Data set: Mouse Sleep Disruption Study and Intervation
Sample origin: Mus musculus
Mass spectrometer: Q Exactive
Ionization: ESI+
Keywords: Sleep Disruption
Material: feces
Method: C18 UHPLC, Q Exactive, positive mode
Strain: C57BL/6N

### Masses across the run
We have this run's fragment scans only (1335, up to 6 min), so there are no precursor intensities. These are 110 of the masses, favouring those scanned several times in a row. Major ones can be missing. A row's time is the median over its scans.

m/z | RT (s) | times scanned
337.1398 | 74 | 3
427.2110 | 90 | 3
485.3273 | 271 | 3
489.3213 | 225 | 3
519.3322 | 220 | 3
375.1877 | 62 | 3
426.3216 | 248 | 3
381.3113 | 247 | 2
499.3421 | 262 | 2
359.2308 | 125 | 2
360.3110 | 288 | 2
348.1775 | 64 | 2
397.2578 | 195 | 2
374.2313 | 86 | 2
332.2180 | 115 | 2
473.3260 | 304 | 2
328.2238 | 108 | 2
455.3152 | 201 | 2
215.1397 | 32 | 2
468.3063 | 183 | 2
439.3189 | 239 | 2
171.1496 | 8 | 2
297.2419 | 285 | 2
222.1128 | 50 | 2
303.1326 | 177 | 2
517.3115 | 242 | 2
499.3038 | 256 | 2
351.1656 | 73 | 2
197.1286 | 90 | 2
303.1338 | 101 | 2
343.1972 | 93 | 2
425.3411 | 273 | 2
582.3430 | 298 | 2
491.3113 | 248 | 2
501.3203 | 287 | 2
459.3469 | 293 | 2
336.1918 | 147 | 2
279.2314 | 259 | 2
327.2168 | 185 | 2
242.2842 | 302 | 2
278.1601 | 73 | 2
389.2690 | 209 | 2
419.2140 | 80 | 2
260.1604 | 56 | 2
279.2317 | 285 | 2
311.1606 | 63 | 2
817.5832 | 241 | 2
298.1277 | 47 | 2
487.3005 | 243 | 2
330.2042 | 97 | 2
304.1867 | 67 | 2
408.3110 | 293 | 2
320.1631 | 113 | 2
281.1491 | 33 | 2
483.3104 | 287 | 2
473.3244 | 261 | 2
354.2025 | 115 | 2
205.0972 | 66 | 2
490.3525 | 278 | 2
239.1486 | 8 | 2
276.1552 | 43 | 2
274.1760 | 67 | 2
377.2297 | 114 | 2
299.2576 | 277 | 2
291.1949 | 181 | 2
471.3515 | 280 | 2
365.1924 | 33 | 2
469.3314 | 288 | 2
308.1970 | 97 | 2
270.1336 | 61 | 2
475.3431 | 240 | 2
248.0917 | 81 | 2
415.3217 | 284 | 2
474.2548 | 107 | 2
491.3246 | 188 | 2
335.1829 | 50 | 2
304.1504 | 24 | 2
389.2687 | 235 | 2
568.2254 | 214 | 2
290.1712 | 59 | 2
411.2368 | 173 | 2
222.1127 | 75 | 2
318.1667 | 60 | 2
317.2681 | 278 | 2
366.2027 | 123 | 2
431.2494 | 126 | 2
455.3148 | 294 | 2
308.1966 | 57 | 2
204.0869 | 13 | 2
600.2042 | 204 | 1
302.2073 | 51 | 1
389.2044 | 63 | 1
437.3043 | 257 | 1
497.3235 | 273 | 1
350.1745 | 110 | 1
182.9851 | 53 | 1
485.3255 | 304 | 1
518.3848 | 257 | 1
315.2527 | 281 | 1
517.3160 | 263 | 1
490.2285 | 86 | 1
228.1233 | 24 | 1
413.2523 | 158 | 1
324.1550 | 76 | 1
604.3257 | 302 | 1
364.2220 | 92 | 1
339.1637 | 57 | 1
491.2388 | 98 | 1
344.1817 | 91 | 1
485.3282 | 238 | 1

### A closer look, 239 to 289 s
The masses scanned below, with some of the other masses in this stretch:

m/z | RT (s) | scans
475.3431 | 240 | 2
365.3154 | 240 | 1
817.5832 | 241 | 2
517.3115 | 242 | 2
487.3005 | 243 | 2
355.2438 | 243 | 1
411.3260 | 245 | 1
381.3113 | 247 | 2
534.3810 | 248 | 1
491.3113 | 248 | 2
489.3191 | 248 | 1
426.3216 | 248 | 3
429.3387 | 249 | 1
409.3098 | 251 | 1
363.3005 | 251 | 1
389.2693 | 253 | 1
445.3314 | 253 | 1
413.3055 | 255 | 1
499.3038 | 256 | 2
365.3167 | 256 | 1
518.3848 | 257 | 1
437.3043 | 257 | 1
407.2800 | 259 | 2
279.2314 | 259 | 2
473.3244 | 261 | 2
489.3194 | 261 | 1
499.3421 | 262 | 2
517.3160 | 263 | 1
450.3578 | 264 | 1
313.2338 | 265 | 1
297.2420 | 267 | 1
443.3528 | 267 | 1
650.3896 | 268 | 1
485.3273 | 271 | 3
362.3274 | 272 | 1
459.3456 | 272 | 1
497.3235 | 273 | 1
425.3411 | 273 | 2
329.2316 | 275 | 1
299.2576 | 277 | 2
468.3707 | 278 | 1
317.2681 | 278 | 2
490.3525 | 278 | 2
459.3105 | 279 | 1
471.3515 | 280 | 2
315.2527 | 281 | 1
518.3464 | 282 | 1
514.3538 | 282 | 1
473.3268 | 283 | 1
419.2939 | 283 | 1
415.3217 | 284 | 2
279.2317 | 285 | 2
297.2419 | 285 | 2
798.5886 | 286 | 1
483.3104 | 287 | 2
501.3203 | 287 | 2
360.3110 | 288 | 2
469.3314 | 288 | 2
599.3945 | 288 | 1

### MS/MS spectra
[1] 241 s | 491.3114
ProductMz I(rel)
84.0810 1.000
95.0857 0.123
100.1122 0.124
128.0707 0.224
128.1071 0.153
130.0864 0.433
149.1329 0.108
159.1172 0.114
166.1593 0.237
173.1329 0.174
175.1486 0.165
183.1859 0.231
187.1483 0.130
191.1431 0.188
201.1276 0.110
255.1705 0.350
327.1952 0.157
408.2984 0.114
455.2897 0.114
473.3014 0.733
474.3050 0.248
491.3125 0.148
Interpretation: Best ion formula, uncertain: C27H43N2O6+.
Annotated peaks: 84.0810 = C5H10N+ | 95.0857 = C7H11+ | 100.1122 = C6H14N+ | 128.0707 = C6H10NO2+ | 128.1071 = C7H14NO+ | 149.1329 = C11H17+ | 159.1172 = C12H15+ | 166.1593 = C11H20N+ | 173.1329 = C13H17+ | 175.1486 = C13H19+ | 183.1859 = C11H23N2+ | 187.1483 = C14H19+ | 191.1431 = C13H19O+ | 201.1276 = C14H17O+ | 255.1705 = C13H23N2O3+ | 327.1952 = C21H27O3+ | 408.2984 = C23H40N2O4+• | 455.2897 = C27H39N2O4+ | 473.3014 = C27H41N2O5+ | 491.3125 = C27H43N2O6+ (precursor)

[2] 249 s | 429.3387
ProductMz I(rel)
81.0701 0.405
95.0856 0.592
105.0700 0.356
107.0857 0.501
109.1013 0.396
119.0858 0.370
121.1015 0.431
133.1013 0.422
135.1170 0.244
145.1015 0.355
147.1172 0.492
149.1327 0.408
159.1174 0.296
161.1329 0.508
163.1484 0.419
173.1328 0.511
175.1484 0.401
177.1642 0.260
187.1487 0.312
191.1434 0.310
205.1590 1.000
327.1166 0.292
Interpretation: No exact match. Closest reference: Lithocholic acid, CC(CCC(=O)O)C1CCC2C3CCC4CC(O)CCC4(C)C3CCC12C ([M+H-H2O]+ 359.2945), shifted by +70.0419 (+C4H6O). 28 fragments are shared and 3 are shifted. That gives C28H45O3+. The scaffold is a hypothesis.
Annotated peaks: 81.0701 = C6H9+ | 95.0856 = C7H11+ | 105.0700 = C8H9+ | 107.0857 = C8H11+ | 109.1013 = C8H13+ | 119.0858 = C9H11+ | 121.1015 = C9H13+ | 133.1013 = C10H13+ | 135.1170 = C10H15+ | 145.1015 = C11H13+ | 147.1172 = C11H15+ | 149.1327 = C11H17+ | 159.1174 = C12H15+ | 161.1329 = C12H17+ | 163.1484 = C12H19+ | 173.1328 = C13H17+ | 175.1484 = C13H19+ | 177.1642 = C13H21+ | 187.1487 = C14H19+ | 191.1434 = C13H19O+ | 205.1590 = C14H21O+

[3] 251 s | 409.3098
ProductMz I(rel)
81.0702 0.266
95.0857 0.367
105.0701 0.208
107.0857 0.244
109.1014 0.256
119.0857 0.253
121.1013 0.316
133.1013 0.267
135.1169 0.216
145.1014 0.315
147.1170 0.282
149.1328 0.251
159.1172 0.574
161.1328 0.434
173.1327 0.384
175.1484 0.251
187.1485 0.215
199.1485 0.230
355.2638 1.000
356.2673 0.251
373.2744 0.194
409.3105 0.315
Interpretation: Best ion formula, uncertain: C28H41O2+. This ion alone may not settle the call.
Annotated peaks: 81.0702 = C6H9+ | 95.0857 = C7H11+ | 105.0701 = C8H9+ | 107.0857 = C8H11+ | 109.1014 = C8H13+ | 119.0857 = C9H11+ | 121.1013 = C9H13+ | 133.1013 = C10H13+ | 135.1169 = C10H15+ | 145.1014 = C11H13+ | 147.1170 = C11H15+ | 149.1328 = C11H17+ | 159.1172 = C12H15+ | 161.1328 = C12H17+ | 173.1327 = C13H17+ | 175.1484 = C13H19+ | 187.1485 = C14H19+ | 199.1485 = C15H19+ | 355.2638 = C24H35O2+ | 409.3105 = C28H41O2+ (precursor)

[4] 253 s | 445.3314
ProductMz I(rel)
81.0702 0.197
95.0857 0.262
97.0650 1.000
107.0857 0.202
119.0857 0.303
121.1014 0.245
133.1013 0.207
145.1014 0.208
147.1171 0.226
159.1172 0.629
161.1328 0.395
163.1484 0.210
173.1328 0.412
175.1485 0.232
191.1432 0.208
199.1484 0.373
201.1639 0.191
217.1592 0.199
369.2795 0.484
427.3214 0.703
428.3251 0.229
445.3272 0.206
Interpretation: Likely formula C28H44O4 ([M+H]+, ion C28H45O4+).
Annotated peaks: 81.0702 = C6H9+ | 95.0857 = C7H11+ | 97.0650 = C6H9O+ | 107.0857 = C8H11+ | 119.0857 = C9H11+ | 121.1014 = C9H13+ | 133.1013 = C10H13+ | 145.1014 = C11H13+ | 147.1171 = C11H15+ | 159.1172 = C12H15+ | 161.1328 = C12H17+ | 163.1484 = C12H19+ | 173.1328 = C13H17+ | 175.1485 = C13H19+ | 191.1432 = C13H19O+ | 199.1484 = C15H19+ | 201.1639 = C15H21+ | 217.1592 = C15H21O+ | 369.2795 = C25H37O2+ | 427.3214 = C28H43O3+ | 445.3272 = C28H45O4+ (precursor)

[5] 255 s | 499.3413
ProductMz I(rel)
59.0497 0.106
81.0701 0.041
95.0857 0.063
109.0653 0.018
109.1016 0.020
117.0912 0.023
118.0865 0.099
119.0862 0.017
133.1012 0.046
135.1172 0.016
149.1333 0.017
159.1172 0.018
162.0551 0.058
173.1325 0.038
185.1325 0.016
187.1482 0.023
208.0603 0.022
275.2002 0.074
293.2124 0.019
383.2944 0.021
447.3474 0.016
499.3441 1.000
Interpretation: By mass alone: 173.1325 C13H17+, 159.1172 C12H15+, 149.1333 C11H17+, 135.1172 C10H15+, 133.1012 C10H13+, 119.0862 C9H11+, 118.0865 C5H12NO2+, 109.1016 C8H13+, 109.0653 C7H9O+, 95.0857 C7H11+, 81.0701 C6H9+, 59.0497 C3H7O+.

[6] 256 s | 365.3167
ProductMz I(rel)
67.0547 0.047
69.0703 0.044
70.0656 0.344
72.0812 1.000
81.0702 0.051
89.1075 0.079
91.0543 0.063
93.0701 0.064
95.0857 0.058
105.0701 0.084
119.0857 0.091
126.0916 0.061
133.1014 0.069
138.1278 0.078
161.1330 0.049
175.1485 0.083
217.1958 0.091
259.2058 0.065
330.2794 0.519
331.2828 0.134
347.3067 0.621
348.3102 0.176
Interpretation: Tentatively the lipid FA 18:3;O amide of putrescine (C22H40N2O2, [M+H]+).
Annotated peaks: 67.0547 = C5H7+ | 69.0703 = C5H9+ | 70.0656 = C4H8N+ | 72.0812 = C4H10N+ | 81.0702 = C6H9+ | 89.1075 = C4H13N2+ | 91.0543 = C7H7+ | 93.0701 = C7H9+ | 95.0857 = C7H11+ | 105.0701 = C8H9+ | 119.0857 = C9H11+ | 126.0916 = C7H12NO+ | 133.1014 = C10H13+ | 138.1278 = C9H16N+ | 161.1330 = C12H17+ | 175.1485 = C13H19+ | 217.1958 = C16H25+ | 330.2794 = C22H36NO+ | 347.3067 = C22H39N2O+

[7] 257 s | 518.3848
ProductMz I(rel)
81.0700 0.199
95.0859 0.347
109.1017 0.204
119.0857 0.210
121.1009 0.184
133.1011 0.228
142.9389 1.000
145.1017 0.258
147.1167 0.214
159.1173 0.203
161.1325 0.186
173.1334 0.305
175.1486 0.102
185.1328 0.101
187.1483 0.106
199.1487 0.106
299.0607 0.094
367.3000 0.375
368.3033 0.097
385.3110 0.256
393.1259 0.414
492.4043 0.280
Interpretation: By mass alone: 173.1334 C13H17+, 161.1325 C12H17+, 159.1173 C12H15+, 147.1167 C11H15+, 145.1017 C11H13+, 133.1011 C10H13+, 121.1009 C9H13+, 119.0857 C9H11+, 109.1017 C8H13+, 95.0859 C7H11+, 81.0700 C6H9+.

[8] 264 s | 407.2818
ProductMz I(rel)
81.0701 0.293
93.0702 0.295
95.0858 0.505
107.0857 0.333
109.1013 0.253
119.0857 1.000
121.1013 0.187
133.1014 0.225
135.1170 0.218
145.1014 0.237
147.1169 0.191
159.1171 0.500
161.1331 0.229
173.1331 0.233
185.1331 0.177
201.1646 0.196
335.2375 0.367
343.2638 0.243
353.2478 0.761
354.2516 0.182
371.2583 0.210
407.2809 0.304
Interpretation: Likely formula C24H38O5 ([M+H]+, ion C24H39O5+). Class: Steroids and steroid derivatives. A better scan would help confirm this.
Possible structures for C24H38O5 [M+H]+ (probability): CC(CCC(=O)O)C1CCC2C3C(=O)C(O)C4CC(O)CCC4(C)C3CCC12C (0.11) | 3alpha,12beta-Dihydroxy-11-oxo-5beta-cholan-24-oic Acid, CC(CCC(=O)O)C1CCC2C3CCC4CC(O)CCC4(C)C3C(=O)C(O)C12C (0.05) | 7-Ketodeoxycholic acid, CC(CCC(=O)O)C1CCC2C3C(=O)CC4CC(O)CCC4(C)C3CC(O)C12C (0.04) | CC(CCC(=O)O)C1CCC2C3CCC4CC(O)CCC4(C)C3CC(=O)OC12C (0.03) | other (0.77)
Annotated peaks: 81.0701 = C6H9+ | 93.0702 = C7H9+ | 95.0858 = C7H11+ | 107.0857 = C8H11+ | 109.1013 = C8H13+ | 119.0857 = C9H11+ | 121.1013 = C9H13+ | 133.1014 = C10H13+ | 135.1170 = C10H15+ | 145.1014 = C11H13+ | 147.1169 = C11H15+ | 159.1171 = C12H15+ | 161.1331 = C12H17+ | 173.1331 = C13H17+ | 185.1331 = C14H17+ | 201.1646 = C15H21+ | 335.2375 = C24H31O+ | 343.2638 = C23H35O2+ | 353.2478 = C24H33O2+ | 371.2583 = C24H35O3+ | 407.2809 = C24H39O5+ (precursor)

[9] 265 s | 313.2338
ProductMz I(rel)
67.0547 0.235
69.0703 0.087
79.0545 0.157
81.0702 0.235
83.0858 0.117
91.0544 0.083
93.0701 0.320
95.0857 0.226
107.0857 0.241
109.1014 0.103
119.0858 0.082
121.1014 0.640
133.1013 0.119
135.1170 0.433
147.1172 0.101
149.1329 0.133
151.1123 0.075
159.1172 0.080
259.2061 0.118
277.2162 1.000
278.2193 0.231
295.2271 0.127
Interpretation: By mass alone: 109.1014 C8H13+, 107.0857 C8H11+, 95.0857 C7H11+, 93.0701 C7H9+, 91.0544 C7H7+, 83.0858 C6H11+, 81.0702 C6H9+, 79.0545 C6H7+, 69.0703 C5H9+, 67.0547 C5H7+.

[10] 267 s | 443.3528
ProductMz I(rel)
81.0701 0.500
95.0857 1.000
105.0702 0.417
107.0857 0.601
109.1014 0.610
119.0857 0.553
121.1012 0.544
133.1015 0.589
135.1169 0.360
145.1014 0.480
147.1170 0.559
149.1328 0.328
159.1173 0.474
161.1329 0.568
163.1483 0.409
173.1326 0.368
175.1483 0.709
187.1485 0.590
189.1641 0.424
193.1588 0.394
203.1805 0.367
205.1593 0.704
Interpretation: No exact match. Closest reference: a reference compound, C=C(C)C1CCC2(C(=O)O)CCC3(C)C(CCC4C5(C)CCC(=O)C(C)(C)C5C(O)CC43C)C12 ([M+H]+ 471.3469), shifted by -27.9949 (-CO). 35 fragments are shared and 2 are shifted. Ion C29H47O3+, neutral C29H46O3. The formula is firmer than the structure.
Annotated peaks: 81.0701 = C6H9+ | 95.0857 = C7H11+ | 105.0702 = C8H9+ | 107.0857 = C8H11+ | 109.1014 = C8H13+ | 119.0857 = C9H11+ | 121.1012 = C9H13+ | 133.1015 = C10H13+ | 135.1169 = C10H15+ | 145.1014 = C11H13+ | 147.1170 = C11H15+ | 149.1328 = C11H17+ | 159.1173 = C12H15+ | 161.1329 = C12H17+ | 163.1483 = C12H19+ | 173.1326 = C13H17+ | 175.1483 = C13H19+ | 187.1485 = C14H19+ | 189.1641 = C14H21+ | 193.1588 = C13H21O+ | 203.1805 = C15H23+ | 205.1593 = C14H21O+

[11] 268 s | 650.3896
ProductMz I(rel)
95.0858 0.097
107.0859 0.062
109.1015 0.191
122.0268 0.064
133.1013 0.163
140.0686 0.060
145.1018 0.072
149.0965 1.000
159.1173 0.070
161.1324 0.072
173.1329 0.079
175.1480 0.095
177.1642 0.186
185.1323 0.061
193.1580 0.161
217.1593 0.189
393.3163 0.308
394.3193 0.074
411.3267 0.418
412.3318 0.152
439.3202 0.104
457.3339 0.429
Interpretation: Likely formula C35H52O10 ([M+NH4]+, ion C35H56NO10+).
Annotated peaks: 95.0858 = C7H11+ | 107.0859 = C8H11+ | 109.1015 = C8H13+ | 133.1013 = C10H13+ | 145.1018 = C11H13+ | 149.0965 = C10H13O+ | 159.1173 = C12H15+ | 161.1324 = C12H17+ | 173.1329 = C13H17+ | 175.1480 = C13H19+ | 177.1642 = C13H21+ | 185.1323 = C14H17+ | 193.1580 = C13H21O+ | 217.1593 = C15H21O+ | 393.3163 = C28H41O+ | 411.3267 = C28H43O2+ | 439.3202 = C29H43O3+ | 457.3339 = C29H45O4+

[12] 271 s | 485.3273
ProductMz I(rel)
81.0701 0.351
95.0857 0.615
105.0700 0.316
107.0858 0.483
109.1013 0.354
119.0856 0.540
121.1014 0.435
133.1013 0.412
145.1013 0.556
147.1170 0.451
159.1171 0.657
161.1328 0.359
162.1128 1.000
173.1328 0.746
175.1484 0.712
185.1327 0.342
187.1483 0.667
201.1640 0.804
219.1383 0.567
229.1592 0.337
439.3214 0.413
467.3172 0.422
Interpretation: Ion formula C30H45O5+; adduct and structure open.
Annotated peaks: 81.0701 = C6H9+ | 95.0857 = C7H11+ | 105.0700 = C8H9+ | 107.0858 = C8H11+ | 109.1013 = C8H13+ | 119.0856 = C9H11+ | 121.1014 = C9H13+ | 133.1013 = C10H13+ | 145.1013 = C11H13+ | 147.1170 = C11H15+ | 159.1171 = C12H15+ | 161.1328 = C12H17+ | 173.1328 = C13H17+ | 175.1484 = C13H19+ | 185.1327 = C14H17+ | 187.1483 = C14H19+ | 201.1640 = C15H21+ | 219.1383 = C14H19O2+ | 229.1592 = C16H21O+ | 439.3214 = C29H43O3+ | 467.3172 = C30H43O4+

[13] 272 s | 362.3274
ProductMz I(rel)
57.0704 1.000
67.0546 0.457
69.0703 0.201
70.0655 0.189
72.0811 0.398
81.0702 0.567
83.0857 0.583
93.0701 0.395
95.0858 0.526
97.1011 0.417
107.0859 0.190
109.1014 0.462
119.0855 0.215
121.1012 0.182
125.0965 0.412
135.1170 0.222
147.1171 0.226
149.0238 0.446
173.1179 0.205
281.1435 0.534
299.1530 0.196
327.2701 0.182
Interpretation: Ion formula C20H44NO4+; adduct and structure open.
Annotated peaks: 57.0704 = C4H9+ | 67.0546 = C5H7+ | 69.0703 = C5H9+ | 81.0702 = C6H9+ | 83.0857 = C6H11+ | 93.0701 = C7H9+ | 95.0858 = C7H11+ | 97.1011 = C7H13+ | 107.0859 = C8H11+ | 109.1014 = C8H13+ | 119.0855 = C9H11+ | 121.1012 = C9H13+ | 125.0965 = C8H13O+ | 135.1170 = C10H15+ | 147.1171 = C11H15+ | 173.1179 = C9H17O3+

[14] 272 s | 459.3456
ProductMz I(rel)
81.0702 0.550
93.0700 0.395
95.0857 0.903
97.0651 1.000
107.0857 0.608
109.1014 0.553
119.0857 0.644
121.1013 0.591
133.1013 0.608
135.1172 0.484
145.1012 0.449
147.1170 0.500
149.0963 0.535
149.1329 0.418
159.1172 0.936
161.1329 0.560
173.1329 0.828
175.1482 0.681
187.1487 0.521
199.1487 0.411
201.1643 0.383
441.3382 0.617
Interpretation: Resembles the [M+H]+ spectrum of ilexgeninA (CC1CCC2(C(=O)O)CCC3(C)C(=CCC4C5(C)CCC(O)C(C)(C(=O)O)C5CCC43C)C2C1(C)O, m/z 503.3367); the precursor differs by -CO2. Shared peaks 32, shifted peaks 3. Formula C29H46O4, [M+H]+. The link is tentative.
Annotated peaks: 81.0702 = C6H9+ | 93.0700 = C7H9+ | 95.0857 = C7H11+ | 107.0857 = C8H11+ | 109.1014 = C8H13+ | 119.0857 = C9H11+ | 121.1013 = C9H13+ | 133.1013 = C10H13+ | 135.1172 = C10H15+ | 145.1012 = C11H13+ | 147.1170 = C11H15+ | 149.1329 = C11H17+ | 159.1172 = C12H15+ | 161.1329 = C12H17+ | 173.1329 = C13H17+ | 175.1482 = C13H19+ | 187.1487 = C14H19+ | 199.1487 = C15H19+ | 201.1643 = C15H21+ | 441.3382 = C29H45O3+

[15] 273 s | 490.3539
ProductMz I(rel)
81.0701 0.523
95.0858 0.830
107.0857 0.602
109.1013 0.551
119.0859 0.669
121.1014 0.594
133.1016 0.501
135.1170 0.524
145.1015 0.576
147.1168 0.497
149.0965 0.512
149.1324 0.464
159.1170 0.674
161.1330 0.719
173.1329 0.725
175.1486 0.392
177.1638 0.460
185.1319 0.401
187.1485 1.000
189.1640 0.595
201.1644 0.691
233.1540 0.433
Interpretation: Likely formula C29H44O5 ([M+NH4]+, ion C29H48NO5+).
Annotated peaks: 81.0701 = C6H9+ | 95.0858 = C7H11+ | 107.0857 = C8H11+ | 109.1013 = C8H13+ | 119.0859 = C9H11+ | 121.1014 = C9H13+ | 133.1016 = C10H13+ | 135.1170 = C10H15+ | 145.1015 = C11H13+ | 147.1168 = C11H15+ | 149.0965 = C10H13O+ | 149.1324 = C11H17+ | 159.1170 = C12H15+ | 161.1330 = C12H17+ | 173.1329 = C13H17+ | 175.1486 = C13H19+ | 177.1638 = C13H21+ | 185.1319 = C14H17+ | 187.1485 = C14H19+ | 189.1640 = C14H21+ | 201.1644 = C15H21+ | 233.1540 = C15H21O2+

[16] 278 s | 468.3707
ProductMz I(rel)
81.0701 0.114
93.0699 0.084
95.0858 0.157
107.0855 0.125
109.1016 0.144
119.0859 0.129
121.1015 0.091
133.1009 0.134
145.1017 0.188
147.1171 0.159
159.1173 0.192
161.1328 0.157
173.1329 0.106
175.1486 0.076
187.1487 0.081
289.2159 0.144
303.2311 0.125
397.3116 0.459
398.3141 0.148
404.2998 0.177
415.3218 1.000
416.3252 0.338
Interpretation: [M+NH4]+ of C27H46O5, probably trihydroxycholestanoic acid, CC(CCCC(C)C1CCC2C3C(O)CC4CC(O)CCC4(C)C3CC(O)C12C)C(=O)O. Class: Steroids and steroid derivatives.
Possible structures for C27H46O5 [M+NH4]+ (probability): trihydroxycholestanoic acid, CC(CCCC(C)C1CCC2C3C(O)CC4CC(O)CCC4(C)C3CC(O)C12C)C(=O)O (0.75) | CC(CCCC(C)C1CC(O)C2C3C(O)CC4CC(O)CCC4(C)C3CCC12C)C(=O)O (0.03) | other (0.22)
Annotated peaks: 81.0701 = C6H9+ | 93.0699 = C7H9+ | 95.0858 = C7H11+ | 107.0855 = C8H11+ | 109.1016 = C8H13+ | 119.0859 = C9H11+ | 121.1015 = C9H13+ | 133.1009 = C10H13+ | 145.1017 = C11H13+ | 147.1171 = C11H15+ | 159.1173 = C12H15+ | 161.1328 = C12H17+ | 173.1329 = C13H17+ | 175.1486 = C13H19+ | 187.1487 = C14H19+ | 397.3116 = C27H41O2+ | 415.3218 = C27H43O3+

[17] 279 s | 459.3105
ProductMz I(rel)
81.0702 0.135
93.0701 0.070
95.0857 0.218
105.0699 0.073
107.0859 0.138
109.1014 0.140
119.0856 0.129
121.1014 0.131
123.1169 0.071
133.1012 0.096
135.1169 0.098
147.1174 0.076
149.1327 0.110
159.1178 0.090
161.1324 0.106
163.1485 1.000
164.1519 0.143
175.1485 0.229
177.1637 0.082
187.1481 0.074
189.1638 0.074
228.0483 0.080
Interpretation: Ion formula C28H43O5+; adduct and structure open.
Annotated peaks: 81.0702 = C6H9+ | 93.0701 = C7H9+ | 95.0857 = C7H11+ | 105.0699 = C8H9+ | 107.0859 = C8H11+ | 109.1014 = C8H13+ | 119.0856 = C9H11+ | 121.1014 = C9H13+ | 123.1169 = C9H15+ | 133.1012 = C10H13+ | 135.1169 = C10H15+ | 147.1174 = C11H15+ | 149.1327 = C11H17+ | 159.1178 = C12H15+ | 161.1324 = C12H17+ | 163.1485 = C12H19+ | 175.1485 = C13H19+ | 177.1637 = C13H21+ | 187.1481 = C14H19+ | 189.1638 = C14H21+

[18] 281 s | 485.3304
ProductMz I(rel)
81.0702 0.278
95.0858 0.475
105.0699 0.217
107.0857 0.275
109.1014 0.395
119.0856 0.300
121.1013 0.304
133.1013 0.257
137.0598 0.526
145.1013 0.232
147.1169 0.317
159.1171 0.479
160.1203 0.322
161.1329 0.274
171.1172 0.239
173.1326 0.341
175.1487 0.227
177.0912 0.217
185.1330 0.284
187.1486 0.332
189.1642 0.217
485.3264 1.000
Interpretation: By mass alone: 173.1326 C13H17+, 171.1172 C13H15+, 161.1329 C12H17+, 159.1171 C12H15+, 147.1169 C11H15+, 145.1013 C11H13+, 133.1013 C10H13+, 121.1013 C9H13+, 119.0856 C9H11+, 109.1014 C8H13+, 107.0857 C8H11+, 105.0699 C8H9+, 95.0858 C7H11+, 81.0702 C6H9+. Formula candidates: C23H49O10+ 0.11.

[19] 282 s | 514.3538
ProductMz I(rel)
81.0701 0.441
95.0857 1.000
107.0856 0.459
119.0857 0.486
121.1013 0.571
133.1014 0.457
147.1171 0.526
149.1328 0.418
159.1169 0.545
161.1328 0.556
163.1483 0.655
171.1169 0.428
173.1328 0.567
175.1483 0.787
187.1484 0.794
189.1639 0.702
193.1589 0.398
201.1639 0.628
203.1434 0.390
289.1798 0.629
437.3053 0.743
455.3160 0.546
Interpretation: Best ion formula, uncertain: C28H52NO5S+. A better scan would help confirm this.
Annotated peaks: 81.0701 = C6H9+ | 95.0857 = C7H11+ | 107.0856 = C8H11+ | 119.0857 = C9H11+ | 121.1013 = C9H13+ | 133.1014 = C10H13+ | 147.1171 = C11H15+ | 149.1328 = C11H17+ | 159.1169 = C12H15+ | 161.1328 = C12H17+ | 163.1483 = C12H19+ | 171.1169 = C13H15+ | 173.1328 = C13H17+ | 175.1483 = C13H19+ | 187.1484 = C14H19+ | 189.1639 = C14H21+ | 193.1589 = C13H21O+ | 201.1639 = C15H21+ | 203.1434 = C14H19O+

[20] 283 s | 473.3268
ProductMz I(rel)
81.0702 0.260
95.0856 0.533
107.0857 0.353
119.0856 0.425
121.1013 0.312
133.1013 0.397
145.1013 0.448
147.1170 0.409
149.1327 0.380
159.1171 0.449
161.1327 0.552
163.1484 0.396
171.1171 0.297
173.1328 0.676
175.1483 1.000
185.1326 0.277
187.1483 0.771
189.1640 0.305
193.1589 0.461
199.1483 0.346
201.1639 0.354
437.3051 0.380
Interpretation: Appears at about the same time as scan 16, and the two masses fit one molecule, C27H46O5, as [M+NH4]+ there and [M+Na]+ here. Tentatively trihydroxycholestanoic acid, CC(CCCC(C)C1CCC2C3C(O)CC4CC(O)CCC4(C)C3CC(O)C12C)C(=O)O (C27H46O5, [M+Na]+). This ion alone may not settle the call.
Annotated peaks: 81.0702 = C6H9+ | 95.0856 = C7H11+ | 107.0857 = C8H11+ | 119.0856 = C9H11+ | 121.1013 = C9H13+ | 133.1013 = C10H13+ | 145.1013 = C11H13+ | 147.1170 = C11H15+ | 149.1327 = C11H17+ | 159.1171 = C12H15+ | 161.1327 = C12H17+ | 163.1484 = C12H19+ | 171.1171 = C13H15+ | 173.1328 = C13H17+ | 175.1483 = C13H19+ | 185.1326 = C14H17+ | 187.1483 = C14H19+ | 189.1640 = C14H21+ | 193.1589 = C13H21O+ | 199.1483 = C15H19+ | 201.1639 = C15H21+

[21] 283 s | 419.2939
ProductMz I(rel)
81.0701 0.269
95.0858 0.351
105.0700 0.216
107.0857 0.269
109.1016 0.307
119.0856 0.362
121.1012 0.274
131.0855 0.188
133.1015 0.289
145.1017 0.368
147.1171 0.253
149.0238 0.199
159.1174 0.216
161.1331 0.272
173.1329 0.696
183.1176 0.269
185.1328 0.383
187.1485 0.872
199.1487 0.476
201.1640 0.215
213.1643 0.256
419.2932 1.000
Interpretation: Ion formula C29H39O2+; adduct and structure open.
Annotated peaks: 81.0701 = C6H9+ | 95.0858 = C7H11+ | 105.0700 = C8H9+ | 107.0857 = C8H11+ | 109.1016 = C8H13+ | 119.0856 = C9H11+ | 121.1012 = C9H13+ | 131.0855 = C10H11+ | 133.1015 = C10H13+ | 145.1017 = C11H13+ | 147.1171 = C11H15+ | 159.1174 = C12H15+ | 161.1331 = C12H17+ | 173.1329 = C13H17+ | 183.1176 = C14H15+ | 185.1328 = C14H17+ | 187.1485 = C14H19+ | 199.1487 = C15H19+ | 201.1640 = C15H21+ | 213.1643 = C16H21+ | 419.2932 = C29H39O2+ (precursor)

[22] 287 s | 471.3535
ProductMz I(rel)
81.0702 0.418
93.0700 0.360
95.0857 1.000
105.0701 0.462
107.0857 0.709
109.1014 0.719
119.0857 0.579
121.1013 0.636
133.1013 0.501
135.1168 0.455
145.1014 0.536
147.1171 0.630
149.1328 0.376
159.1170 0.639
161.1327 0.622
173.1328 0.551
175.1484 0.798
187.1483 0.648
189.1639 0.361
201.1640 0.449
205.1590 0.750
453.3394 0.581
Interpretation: Best ion formula, uncertain: C24H47N4O5+. The call may need more than this one scan.
Possible structures for C24H46N4O5 [M+H]+ (probability): NCCCCCCNC(=O)CCCCC(=O)NCCCCCCNC(=O)CCCCC(=O)O (0.38) | other (0.62)
Annotated peaks: 81.0702 = C6H9+ | 93.0700 = C7H9+ | 95.0857 = C7H11+ | 105.0701 = C8H9+ | 107.0857 = C8H11+ | 109.1014 = C8H13+ | 119.0857 = C9H11+ | 121.1013 = C9H13+ | 133.1013 = C10H13+ | 135.1168 = C10H15+ | 145.1014 = C11H13+ | 147.1171 = C11H15+ | 149.1328 = C11H17+ | 159.1170 = C12H15+ | 161.1327 = C12H17+ | 173.1328 = C13H17+ | 175.1484 = C13H19+ | 187.1483 = C14H19+ | 189.1639 = C14H21+ | 201.1640 = C15H21+ | 205.1590 = C14H21O+

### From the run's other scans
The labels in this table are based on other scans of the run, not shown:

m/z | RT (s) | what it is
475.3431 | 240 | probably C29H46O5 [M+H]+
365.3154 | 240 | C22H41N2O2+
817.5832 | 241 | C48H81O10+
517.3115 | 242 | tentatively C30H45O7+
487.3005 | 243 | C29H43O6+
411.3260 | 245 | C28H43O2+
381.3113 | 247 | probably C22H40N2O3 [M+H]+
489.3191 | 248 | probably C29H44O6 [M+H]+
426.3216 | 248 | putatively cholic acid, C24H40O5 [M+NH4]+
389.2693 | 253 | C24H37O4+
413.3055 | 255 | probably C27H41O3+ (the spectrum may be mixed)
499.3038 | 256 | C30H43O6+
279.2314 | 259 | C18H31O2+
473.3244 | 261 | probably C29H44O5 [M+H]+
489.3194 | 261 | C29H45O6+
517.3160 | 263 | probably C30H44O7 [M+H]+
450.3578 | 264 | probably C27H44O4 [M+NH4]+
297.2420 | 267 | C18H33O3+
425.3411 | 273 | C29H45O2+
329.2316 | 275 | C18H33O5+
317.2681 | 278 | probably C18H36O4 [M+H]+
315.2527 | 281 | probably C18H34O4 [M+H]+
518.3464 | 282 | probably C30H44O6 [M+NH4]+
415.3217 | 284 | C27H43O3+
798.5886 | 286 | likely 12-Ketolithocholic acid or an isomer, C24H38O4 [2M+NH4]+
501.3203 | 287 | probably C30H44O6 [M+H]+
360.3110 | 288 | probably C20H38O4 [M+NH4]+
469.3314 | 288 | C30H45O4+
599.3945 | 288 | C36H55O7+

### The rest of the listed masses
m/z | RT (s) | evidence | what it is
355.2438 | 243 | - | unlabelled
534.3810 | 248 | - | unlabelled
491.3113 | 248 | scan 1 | tentatively C27H43N2O6+
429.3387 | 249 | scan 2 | C28H45O3+
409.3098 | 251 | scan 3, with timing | probably [M+H-2H2O]+ of the molecule that gives 445.3314 (C28H44O4)
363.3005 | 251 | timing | probably [M+H-H2O]+ of the molecule that gives 381.3113 (C22H40N2O3)
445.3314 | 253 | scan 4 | probably C28H44O4 [M+H]+
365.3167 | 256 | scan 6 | tentatively FA 18:3;O amide of putrescine, C22H40N2O2 [M+H]+
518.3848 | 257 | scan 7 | unlabelled
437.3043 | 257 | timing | probably [M+H-2H2O]+ of the molecule that gives 473.3244 (C29H44O5)
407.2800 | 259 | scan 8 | probably C24H38O5 [M+H]+
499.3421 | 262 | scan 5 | unlabelled
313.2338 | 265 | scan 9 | unlabelled
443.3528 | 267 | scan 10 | probably C29H46O3 [M+H]+
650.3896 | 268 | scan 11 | probably C35H52O10 [M+NH4]+
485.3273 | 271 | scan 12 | C30H45O5+
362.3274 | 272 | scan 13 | C20H44NO4+
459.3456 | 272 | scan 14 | probably C29H46O4 [M+H]+
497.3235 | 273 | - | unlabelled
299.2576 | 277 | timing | probably [M+H-H2O]+ of the molecule that gives 317.2681 (C18H36O4)
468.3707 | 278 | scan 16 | likely trihydroxycholestanoic acid, C27H46O5 [M+NH4]+
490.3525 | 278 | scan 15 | probably C29H44O5 [M+NH4]+
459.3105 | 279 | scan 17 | C28H43O5+
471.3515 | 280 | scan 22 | tentatively C24H47N4O5+
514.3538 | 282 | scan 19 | tentatively C28H52NO5S+
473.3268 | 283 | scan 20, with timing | probably [M+Na]+ of the molecule that gives 468.3707 (likely trihydroxycholestanoic acid)
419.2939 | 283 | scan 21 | C29H39O2+
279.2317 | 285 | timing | probably [M+H-2H2O]+ of the molecule that gives 315.2527 (C18H34O4)
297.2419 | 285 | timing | probably [M+H-H2O]+ of the molecule that gives 315.2527 (C18H34O4)
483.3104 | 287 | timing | probably [M+H-H2O]+ of the molecule that gives 501.3203 (C30H44O6)

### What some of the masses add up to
- At 247 s, 2 masses probably come from one molecule, C22H40N2O3: 381.3113 [M+H]+ and 363.3005 [M+H-H2O]+.
- At 253 s, 2 masses probably come from one molecule, C28H44O4: 445.3314 [M+H]+ and 409.3098 [M+H-2H2O]+.
- At 261 s, 2 masses probably come from one molecule, C29H44O5: 473.3244 [M+H]+ and 437.3043 [M+H-2H2O]+.
- At 278 s, 2 masses probably come from one molecule, likely trihydroxycholestanoic acid (C27H46O5): 468.3707 [M+NH4]+ and 473.3268 [M+Na]+.
- At 278 s, 2 masses probably come from one molecule, C18H36O4: 317.2681 [M+H]+ and 299.2576 [M+H-H2O]+.
- At 281 s, 3 masses probably come from one molecule, C18H34O4: 315.2527 [M+H]+, 297.2419 [M+H-H2O]+ and 279.2317 [M+H-2H2O]+.
- At 287 s, 2 masses probably come from one molecule, C30H44O6: 501.3203 [M+H]+ and 483.3104 [M+H-H2O]+.